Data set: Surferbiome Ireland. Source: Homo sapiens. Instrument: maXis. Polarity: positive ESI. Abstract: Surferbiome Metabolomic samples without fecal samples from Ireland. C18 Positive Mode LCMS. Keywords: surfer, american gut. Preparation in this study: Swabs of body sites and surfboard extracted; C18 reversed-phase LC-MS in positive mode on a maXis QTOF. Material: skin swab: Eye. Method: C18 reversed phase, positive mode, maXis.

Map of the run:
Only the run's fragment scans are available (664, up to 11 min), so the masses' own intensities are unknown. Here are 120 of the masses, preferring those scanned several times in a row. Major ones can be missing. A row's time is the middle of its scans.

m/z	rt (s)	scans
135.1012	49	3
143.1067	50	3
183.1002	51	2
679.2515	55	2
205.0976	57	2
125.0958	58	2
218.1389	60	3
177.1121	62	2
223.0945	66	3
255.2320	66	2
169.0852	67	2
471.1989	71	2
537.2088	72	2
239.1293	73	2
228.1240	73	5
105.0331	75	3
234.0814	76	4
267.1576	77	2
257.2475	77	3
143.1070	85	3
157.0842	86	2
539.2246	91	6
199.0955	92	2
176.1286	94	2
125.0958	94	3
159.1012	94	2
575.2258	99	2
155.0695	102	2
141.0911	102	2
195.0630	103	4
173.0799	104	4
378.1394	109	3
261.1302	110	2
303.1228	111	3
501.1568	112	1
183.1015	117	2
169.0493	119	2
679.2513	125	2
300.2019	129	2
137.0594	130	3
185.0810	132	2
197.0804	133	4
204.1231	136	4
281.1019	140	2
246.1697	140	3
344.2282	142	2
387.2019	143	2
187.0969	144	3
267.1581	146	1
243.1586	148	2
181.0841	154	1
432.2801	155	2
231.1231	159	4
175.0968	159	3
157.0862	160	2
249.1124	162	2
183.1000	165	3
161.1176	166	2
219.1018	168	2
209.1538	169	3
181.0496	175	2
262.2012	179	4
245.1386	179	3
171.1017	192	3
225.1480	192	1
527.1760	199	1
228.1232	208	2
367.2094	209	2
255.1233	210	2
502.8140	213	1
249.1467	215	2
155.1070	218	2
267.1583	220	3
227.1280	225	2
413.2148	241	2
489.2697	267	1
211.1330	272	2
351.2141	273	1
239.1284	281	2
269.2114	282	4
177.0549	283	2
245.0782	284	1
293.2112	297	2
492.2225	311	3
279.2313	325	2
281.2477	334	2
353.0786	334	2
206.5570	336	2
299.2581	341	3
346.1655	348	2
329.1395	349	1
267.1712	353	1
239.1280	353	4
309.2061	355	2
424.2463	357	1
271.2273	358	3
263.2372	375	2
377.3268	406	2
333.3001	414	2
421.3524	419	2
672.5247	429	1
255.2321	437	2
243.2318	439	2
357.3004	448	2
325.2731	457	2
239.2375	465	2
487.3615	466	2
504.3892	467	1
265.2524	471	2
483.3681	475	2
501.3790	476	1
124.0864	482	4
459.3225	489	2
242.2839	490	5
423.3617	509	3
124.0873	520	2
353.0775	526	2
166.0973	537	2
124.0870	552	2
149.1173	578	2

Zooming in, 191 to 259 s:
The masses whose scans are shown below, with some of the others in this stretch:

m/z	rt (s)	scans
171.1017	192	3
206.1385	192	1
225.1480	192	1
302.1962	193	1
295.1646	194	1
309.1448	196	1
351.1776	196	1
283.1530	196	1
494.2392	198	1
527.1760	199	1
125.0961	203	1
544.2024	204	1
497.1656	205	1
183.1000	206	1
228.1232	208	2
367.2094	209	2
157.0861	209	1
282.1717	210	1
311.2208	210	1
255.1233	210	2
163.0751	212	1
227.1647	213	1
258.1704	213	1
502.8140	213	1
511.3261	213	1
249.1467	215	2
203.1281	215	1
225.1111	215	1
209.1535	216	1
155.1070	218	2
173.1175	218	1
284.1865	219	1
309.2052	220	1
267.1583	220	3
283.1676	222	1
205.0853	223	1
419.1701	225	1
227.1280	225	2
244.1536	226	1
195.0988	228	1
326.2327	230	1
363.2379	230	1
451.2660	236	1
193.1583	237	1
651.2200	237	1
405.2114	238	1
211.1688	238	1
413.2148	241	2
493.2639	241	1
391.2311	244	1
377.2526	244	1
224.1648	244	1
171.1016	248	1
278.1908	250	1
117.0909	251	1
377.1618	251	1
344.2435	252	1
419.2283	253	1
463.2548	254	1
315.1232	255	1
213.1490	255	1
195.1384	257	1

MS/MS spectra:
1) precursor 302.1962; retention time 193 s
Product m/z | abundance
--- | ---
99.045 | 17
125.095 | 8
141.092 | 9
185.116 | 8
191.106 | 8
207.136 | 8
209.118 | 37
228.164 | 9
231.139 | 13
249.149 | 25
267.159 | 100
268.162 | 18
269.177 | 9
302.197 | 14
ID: C15H28NO5+; most likely C15H24O5 as [M+NH4]+. No structure assigned.
Peak formulas, by exact mass: 302.197 = precursor; 267.159 = C15H23O4+; 249.149 = C15H21O3+; 231.139 = C15H19O2+; 209.118 = C12H17O3+; 191.106 = C12H15O2+; 185.116 = C10H17O3+; 141.092 = C8H13O2+; 125.095 = C8H13O+; 99.045 = C5H7O2+

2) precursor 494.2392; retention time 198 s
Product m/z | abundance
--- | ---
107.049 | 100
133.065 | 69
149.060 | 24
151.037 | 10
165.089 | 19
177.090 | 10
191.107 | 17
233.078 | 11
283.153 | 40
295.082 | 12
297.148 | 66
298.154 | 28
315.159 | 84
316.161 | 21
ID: Composition C25H36NO9+; not identified further.
Peak formulas, by exact mass: 315.159 = C19H23O4+; 297.148 = C19H21O3+; 295.082 = C14H15O7+; 283.153 = C15H23O5+; 191.107 = C12H15O2+; 149.060 = C9H9O2+; 133.065 = C9H9O+; 107.049 = C7H7O+

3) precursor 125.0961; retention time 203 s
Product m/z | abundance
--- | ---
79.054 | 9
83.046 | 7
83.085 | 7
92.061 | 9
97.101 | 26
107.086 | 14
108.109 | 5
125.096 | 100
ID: Composition C8H13O+; not identified further.
Peak formulas, by exact mass: 125.096 = precursor; 107.086 = C8H11+; 97.101 = C7H13+; 83.085 = C6H11+; 79.054 = C6H7+

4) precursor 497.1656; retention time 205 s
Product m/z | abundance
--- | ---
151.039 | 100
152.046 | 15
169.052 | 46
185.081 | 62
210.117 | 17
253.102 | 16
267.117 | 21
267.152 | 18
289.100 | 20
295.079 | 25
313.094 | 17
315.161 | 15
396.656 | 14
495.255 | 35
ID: Composition C23H29O12+; not identified further.

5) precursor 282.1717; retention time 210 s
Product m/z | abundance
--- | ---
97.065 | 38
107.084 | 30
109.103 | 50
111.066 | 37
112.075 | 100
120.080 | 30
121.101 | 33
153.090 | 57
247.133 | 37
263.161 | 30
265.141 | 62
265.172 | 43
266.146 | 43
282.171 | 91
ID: Composition C15H24NO4+; not identified further. This scan alone may not settle the call.

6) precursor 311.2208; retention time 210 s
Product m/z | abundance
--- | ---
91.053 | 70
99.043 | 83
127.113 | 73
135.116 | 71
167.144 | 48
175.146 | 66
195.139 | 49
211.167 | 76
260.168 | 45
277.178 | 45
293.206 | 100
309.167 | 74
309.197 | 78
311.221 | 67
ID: Tentative composition C18H31O4+. This scan alone may not settle the call. Much of the strong signal is not assigned to this ion.

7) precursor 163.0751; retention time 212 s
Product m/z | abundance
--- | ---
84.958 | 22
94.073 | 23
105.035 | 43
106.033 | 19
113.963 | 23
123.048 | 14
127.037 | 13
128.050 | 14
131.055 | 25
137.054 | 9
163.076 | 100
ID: Tentative composition C10H11O2+.

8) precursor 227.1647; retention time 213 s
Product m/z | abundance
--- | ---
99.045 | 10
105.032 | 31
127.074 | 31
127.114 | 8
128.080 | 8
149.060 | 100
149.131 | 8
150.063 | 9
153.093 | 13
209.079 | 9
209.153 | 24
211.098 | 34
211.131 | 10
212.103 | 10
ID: Tentative composition C13H23O3+. This scan alone may not settle the call. Much of the strong signal is not assigned to this ion.

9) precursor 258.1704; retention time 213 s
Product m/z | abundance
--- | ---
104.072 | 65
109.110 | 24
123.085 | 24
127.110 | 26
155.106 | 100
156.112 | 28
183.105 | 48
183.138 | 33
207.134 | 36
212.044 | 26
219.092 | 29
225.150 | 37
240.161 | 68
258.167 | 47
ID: Tentative composition C13H24NO4+. Much of the strong signal is not assigned to this ion.

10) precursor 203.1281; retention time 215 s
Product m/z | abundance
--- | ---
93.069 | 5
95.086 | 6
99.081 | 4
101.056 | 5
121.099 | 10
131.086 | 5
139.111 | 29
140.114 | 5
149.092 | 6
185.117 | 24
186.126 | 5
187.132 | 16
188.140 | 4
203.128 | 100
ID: C10H19O4+; most likely C10H18O4 as [M+H]+. No structure assigned. Likely class: Fatty Acyls.
Candidates for C10H18O4 [M+H]+, with the chance of each: Sebacic acid, O=C(O)CCCCCCCCC(=O)O: 48%; not listed: 52%
Peak formulas, by exact mass: 203.128 = precursor; 185.117 = C10H17O3+; 139.111 = C9H15O+; 131.086 = C10H11+; 99.081 = C6H11O+; 95.086 = C7H11+; 93.069 = C7H9+

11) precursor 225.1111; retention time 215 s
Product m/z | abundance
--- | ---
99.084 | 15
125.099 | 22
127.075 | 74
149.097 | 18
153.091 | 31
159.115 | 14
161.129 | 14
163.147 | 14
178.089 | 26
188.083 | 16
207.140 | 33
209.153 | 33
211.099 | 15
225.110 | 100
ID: Comes out with scan 10, and together they fit one molecule, C10H18O4, as [M+H]+ there and [M+Na]+ here. Without that clue: Tentative composition C12H17O4+. This scan alone may not settle the call. Much of the strong signal is not assigned to this ion.

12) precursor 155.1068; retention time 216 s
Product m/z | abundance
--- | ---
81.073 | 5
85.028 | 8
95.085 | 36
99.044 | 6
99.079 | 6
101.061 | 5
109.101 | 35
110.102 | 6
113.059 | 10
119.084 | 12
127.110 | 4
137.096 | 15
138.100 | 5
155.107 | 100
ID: C9H15O2+; most likely C9H14O2 as [M+H]+. No structure assigned.
Candidates for C9H14O2 [M+H]+, with the chance of each: 5-pent-1-enyloxolan-2-one, CCCC=CC1CCC(=O)O1: 14%; 5-(3-methylbut-1-enyl)oxolan-2-one, CC(C)C=CC1CCC(=O)O1: 4%; not listed: 82%
Peak formulas, by exact mass: 155.107 = precursor; 137.096 = C9H13O+; 119.084 = C9H11+; 113.059 = C6H9O2+; 109.101 = C8H13+; 99.044 = C5H7O2+; 95.085 = C7H11+; 85.028 = C4H5O2+

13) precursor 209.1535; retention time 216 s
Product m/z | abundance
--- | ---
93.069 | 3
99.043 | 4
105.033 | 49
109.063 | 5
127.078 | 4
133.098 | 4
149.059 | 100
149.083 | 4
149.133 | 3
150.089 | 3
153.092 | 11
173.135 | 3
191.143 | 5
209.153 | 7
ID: Tentative composition C13H21O2+. Much of the strong signal is not assigned to this ion.

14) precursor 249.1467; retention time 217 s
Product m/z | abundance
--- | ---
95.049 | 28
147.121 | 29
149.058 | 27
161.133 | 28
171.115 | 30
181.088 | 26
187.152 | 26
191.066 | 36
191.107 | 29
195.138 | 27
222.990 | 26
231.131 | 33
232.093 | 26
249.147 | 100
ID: Tentative composition C13H22NaO3+. This scan alone may not settle the call. Much of the strong signal is not assigned to this ion.

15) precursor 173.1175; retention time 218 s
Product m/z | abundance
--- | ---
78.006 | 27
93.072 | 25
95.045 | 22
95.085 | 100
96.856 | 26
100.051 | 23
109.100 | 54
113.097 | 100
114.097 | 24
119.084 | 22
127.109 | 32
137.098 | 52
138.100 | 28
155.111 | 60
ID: Composition C9H17O3+; not identified further. This scan alone may not settle the call.

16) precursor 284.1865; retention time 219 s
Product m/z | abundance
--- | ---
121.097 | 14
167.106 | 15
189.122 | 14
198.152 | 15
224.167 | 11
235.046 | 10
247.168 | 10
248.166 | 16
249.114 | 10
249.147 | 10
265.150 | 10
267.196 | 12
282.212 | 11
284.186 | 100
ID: Composition C15H26NO4+; not identified further.

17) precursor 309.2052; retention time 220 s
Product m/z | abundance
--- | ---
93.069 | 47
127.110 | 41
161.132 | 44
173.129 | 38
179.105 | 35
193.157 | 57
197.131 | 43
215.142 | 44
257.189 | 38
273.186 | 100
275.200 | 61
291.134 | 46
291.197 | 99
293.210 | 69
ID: Elutes with scan 12, and together they fit one molecule, C9H14O2, as [M+H]+ there and [2M+H]+ here. That would make the ion C18H29O4+.

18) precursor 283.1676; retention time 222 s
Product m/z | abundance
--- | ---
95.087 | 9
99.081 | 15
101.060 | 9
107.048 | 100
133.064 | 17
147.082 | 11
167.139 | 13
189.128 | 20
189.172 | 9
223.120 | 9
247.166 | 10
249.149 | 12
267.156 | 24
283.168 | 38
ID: By mass alone: 99.081 C6H11O+. Formula candidates: C12H28O5P+ 0.13. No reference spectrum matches.

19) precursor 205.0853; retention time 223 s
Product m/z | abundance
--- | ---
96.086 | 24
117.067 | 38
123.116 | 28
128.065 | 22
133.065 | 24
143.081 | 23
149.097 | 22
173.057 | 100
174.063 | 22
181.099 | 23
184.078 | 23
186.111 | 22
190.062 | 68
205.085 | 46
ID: Tentative composition C12H13O3+. This scan alone may not settle the call. Much of the strong signal is not assigned to this ion.

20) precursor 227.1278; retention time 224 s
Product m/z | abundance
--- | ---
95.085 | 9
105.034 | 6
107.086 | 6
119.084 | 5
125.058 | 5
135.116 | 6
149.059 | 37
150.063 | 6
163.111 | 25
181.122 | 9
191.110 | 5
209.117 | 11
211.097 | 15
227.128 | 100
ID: Composition C12H19O4+; not identified further.
Peak formulas, by exact mass: 227.128 = precursor; 211.097 = C11H15O4+; 209.117 = C12H17O3+; 181.122 = C11H17O2+; 163.111 = C11H15O+; 149.059 = C9H9O2+; 107.086 = C8H11+; 105.034 = C7H5O+; 95.085 = C7H11+

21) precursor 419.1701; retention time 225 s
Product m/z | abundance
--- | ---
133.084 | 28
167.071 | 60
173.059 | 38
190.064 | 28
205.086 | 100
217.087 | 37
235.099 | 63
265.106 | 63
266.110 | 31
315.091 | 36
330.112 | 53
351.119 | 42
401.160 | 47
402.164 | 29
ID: Tentatively syringaresinol, COc1cc(C2OCC3C(c4cc(OC)c(O)c(OC)c4)OCC23)cc(OC)c1O (C22H26O8, [M+H]+).

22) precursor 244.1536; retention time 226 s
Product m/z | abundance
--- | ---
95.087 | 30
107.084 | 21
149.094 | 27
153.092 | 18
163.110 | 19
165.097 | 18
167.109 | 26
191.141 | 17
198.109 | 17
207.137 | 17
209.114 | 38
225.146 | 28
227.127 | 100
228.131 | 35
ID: Tentative composition C12H22NO4+. Much of the strong signal is not assigned to this ion.

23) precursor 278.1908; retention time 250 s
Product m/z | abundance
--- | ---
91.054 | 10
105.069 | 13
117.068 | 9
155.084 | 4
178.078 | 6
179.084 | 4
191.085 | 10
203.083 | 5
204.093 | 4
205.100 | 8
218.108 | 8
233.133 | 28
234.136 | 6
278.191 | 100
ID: Composition C20H24N+; not identified further.
Peak formulas, by exact mass: 278.191 = precursor; 233.133 = C18H17+; 218.108 = C17H14+•; 205.100 = C16H13+; 204.093 = C16H12+•; 191.085 = C15H11+; 178.078 = C14H10+•; 105.069 = C8H9+; 91.054 = C7H7+

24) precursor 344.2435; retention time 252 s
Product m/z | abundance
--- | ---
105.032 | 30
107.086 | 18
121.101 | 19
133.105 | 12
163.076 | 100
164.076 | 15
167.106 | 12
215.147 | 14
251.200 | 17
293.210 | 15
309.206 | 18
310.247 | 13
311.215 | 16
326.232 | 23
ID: Tentative composition C18H34NO5+.
Candidates for C18H33NO5 [M+H]+, with the chance of each: O=C(CCCCO)CCCCC=CCCC1NC(CO)C(O)C1O: 13%; O=C(CCCO)CCCCCC=CCCC1NC(CO)C(O)C1O: 5%; not listed: 82%
Peak formulas, by exact mass: 326.232 = C18H32NO4+; 309.206 = C18H29O4+; 251.200 = C16H27O2+; 167.106 = C10H15O2+; 163.076 = C10H11O2+; 121.101 = C9H13+; 107.086 = C8H11+

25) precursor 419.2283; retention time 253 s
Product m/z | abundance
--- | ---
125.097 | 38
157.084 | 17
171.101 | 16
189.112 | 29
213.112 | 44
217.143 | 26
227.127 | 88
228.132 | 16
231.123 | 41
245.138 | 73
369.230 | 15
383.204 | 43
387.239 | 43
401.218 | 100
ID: Tentative composition C20H35O9+.
Peak formulas, by exact mass: 401.218 = C20H33O8+; 383.204 = C20H31O7+; 245.138 = C12H21O5+; 231.123 = C11H19O5+; 227.127 = C12H19O4+; 217.143 = C11H21O4+; 213.112 = C11H17O4+; 189.112 = C9H17O4+; 171.101 = C9H15O3+; 125.097 = C8H13O+

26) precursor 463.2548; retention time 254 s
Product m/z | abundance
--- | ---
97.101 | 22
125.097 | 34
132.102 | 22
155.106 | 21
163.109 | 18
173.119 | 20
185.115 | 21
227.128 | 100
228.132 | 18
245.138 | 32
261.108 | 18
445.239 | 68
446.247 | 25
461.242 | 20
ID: By mass alone: 97.101 C7H13+. No formula scored well. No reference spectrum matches.

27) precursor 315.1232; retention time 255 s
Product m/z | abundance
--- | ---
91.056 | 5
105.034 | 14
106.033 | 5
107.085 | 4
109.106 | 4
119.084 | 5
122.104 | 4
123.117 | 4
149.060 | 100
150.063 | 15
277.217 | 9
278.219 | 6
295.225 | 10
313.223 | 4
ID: C18H19O5+; most likely C18H18O5 as [M+H]+. No structure assigned.
Candidates for C18H18O5 [M+H]+, with the chance of each: Diethylene glycol dibenzoate, O=C(OCCOCCOC(=O)c1ccccc1)c1ccccc1: 39%; not listed: 61%
Peak formulas, by exact mass: 149.060 = C9H9O2+; 105.034 = C7H5O+

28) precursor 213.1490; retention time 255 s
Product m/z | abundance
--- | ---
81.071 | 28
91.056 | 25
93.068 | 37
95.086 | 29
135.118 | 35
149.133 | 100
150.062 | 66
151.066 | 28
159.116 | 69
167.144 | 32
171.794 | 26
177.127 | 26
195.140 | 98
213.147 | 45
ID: Composition C12H21O3+; not identified further.

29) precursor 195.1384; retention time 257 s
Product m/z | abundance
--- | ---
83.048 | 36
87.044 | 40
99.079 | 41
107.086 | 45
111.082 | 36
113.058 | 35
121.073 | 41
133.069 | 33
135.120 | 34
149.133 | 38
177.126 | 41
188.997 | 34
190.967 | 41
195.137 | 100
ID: Composition C12H19O2+; not identified further. This scan alone may not settle the call. Much of the strong signal is not assigned to this ion.

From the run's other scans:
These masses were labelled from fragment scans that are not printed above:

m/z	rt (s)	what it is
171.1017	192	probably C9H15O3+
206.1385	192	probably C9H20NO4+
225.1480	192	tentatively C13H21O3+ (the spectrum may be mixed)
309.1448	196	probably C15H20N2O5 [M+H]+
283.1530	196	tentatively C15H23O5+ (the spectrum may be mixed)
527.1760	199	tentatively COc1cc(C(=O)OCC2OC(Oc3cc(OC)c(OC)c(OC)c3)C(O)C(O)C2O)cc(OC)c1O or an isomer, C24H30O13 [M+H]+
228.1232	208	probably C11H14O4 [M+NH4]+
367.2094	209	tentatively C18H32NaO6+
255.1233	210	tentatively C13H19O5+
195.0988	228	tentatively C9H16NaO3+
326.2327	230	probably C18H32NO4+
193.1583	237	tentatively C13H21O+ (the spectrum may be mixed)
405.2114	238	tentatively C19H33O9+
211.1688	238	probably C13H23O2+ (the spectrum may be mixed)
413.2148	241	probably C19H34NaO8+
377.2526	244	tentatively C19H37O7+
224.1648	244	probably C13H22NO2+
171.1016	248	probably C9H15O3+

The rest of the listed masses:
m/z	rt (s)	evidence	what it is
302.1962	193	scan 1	probably C15H24O5 [M+NH4]+
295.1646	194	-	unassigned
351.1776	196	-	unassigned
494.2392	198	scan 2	C25H36NO9+
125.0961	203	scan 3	C8H13O+
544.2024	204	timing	probably [M+NH4]+ of the molecule that gives 527.1760 (C24H30O13)
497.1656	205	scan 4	probably C23H29O12+
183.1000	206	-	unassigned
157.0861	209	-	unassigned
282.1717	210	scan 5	probably C15H24NO4+
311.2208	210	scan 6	tentatively C18H31O4+ (the spectrum may be mixed)
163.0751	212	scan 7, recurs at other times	tentatively C10H11O2+ (perhaps background, or a peak's tail)
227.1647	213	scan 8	tentatively C13H23O3+ (the spectrum may be mixed)
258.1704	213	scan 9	tentatively C13H24NO4+ (the spectrum may be mixed)
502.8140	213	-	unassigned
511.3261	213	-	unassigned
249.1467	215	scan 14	tentatively C13H22NaO3+ (the spectrum may be mixed)
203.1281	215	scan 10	probably C10H18O4 [M+H]+
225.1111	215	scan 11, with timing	tentatively C12H17O4+ (the spectrum may be mixed), though it may just be [M+Na]+ of the molecule that gives 203.1281 (C10H18O4)
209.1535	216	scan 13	tentatively C13H21O2+ (the spectrum may be mixed)
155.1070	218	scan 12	probably C9H14O2 [M+H]+
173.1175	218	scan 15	probably C9H17O3+
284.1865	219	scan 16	probably C15H26NO4+
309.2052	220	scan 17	tentatively C18H29O4+
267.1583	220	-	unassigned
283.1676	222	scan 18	unassigned
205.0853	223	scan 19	tentatively C12H13O3+ (the spectrum may be mixed)
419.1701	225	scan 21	tentatively syringaresinol, C22H26O8 [M+H]+
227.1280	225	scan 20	C12H19O4+
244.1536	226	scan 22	tentatively C12H22NO4+ (the spectrum may be mixed)
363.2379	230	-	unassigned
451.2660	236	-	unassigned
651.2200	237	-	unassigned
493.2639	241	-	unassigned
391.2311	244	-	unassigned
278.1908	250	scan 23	C20H24N+
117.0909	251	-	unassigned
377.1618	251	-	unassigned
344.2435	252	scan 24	tentatively C18H34NO5+
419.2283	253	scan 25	tentatively C20H35O9+
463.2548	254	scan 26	unassigned
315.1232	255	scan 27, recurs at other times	probably C18H18O5 [M+H]+ (perhaps background, or a peak's tail)
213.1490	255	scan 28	probably C12H21O3+
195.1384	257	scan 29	probably C12H19O2+ (the spectrum may be mixed)

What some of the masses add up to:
- At 199 s, 2 masses probably come from one molecule, tentatively COc1cc(C(=O)OCC2OC(Oc3cc(OC)c(OC)c(OC)c3)C(O)C(O)C2O)cc(OC)c1O or an isomer (C24H30O13): 527.1760 [M+H]+ and 544.2024 [M+NH4]+.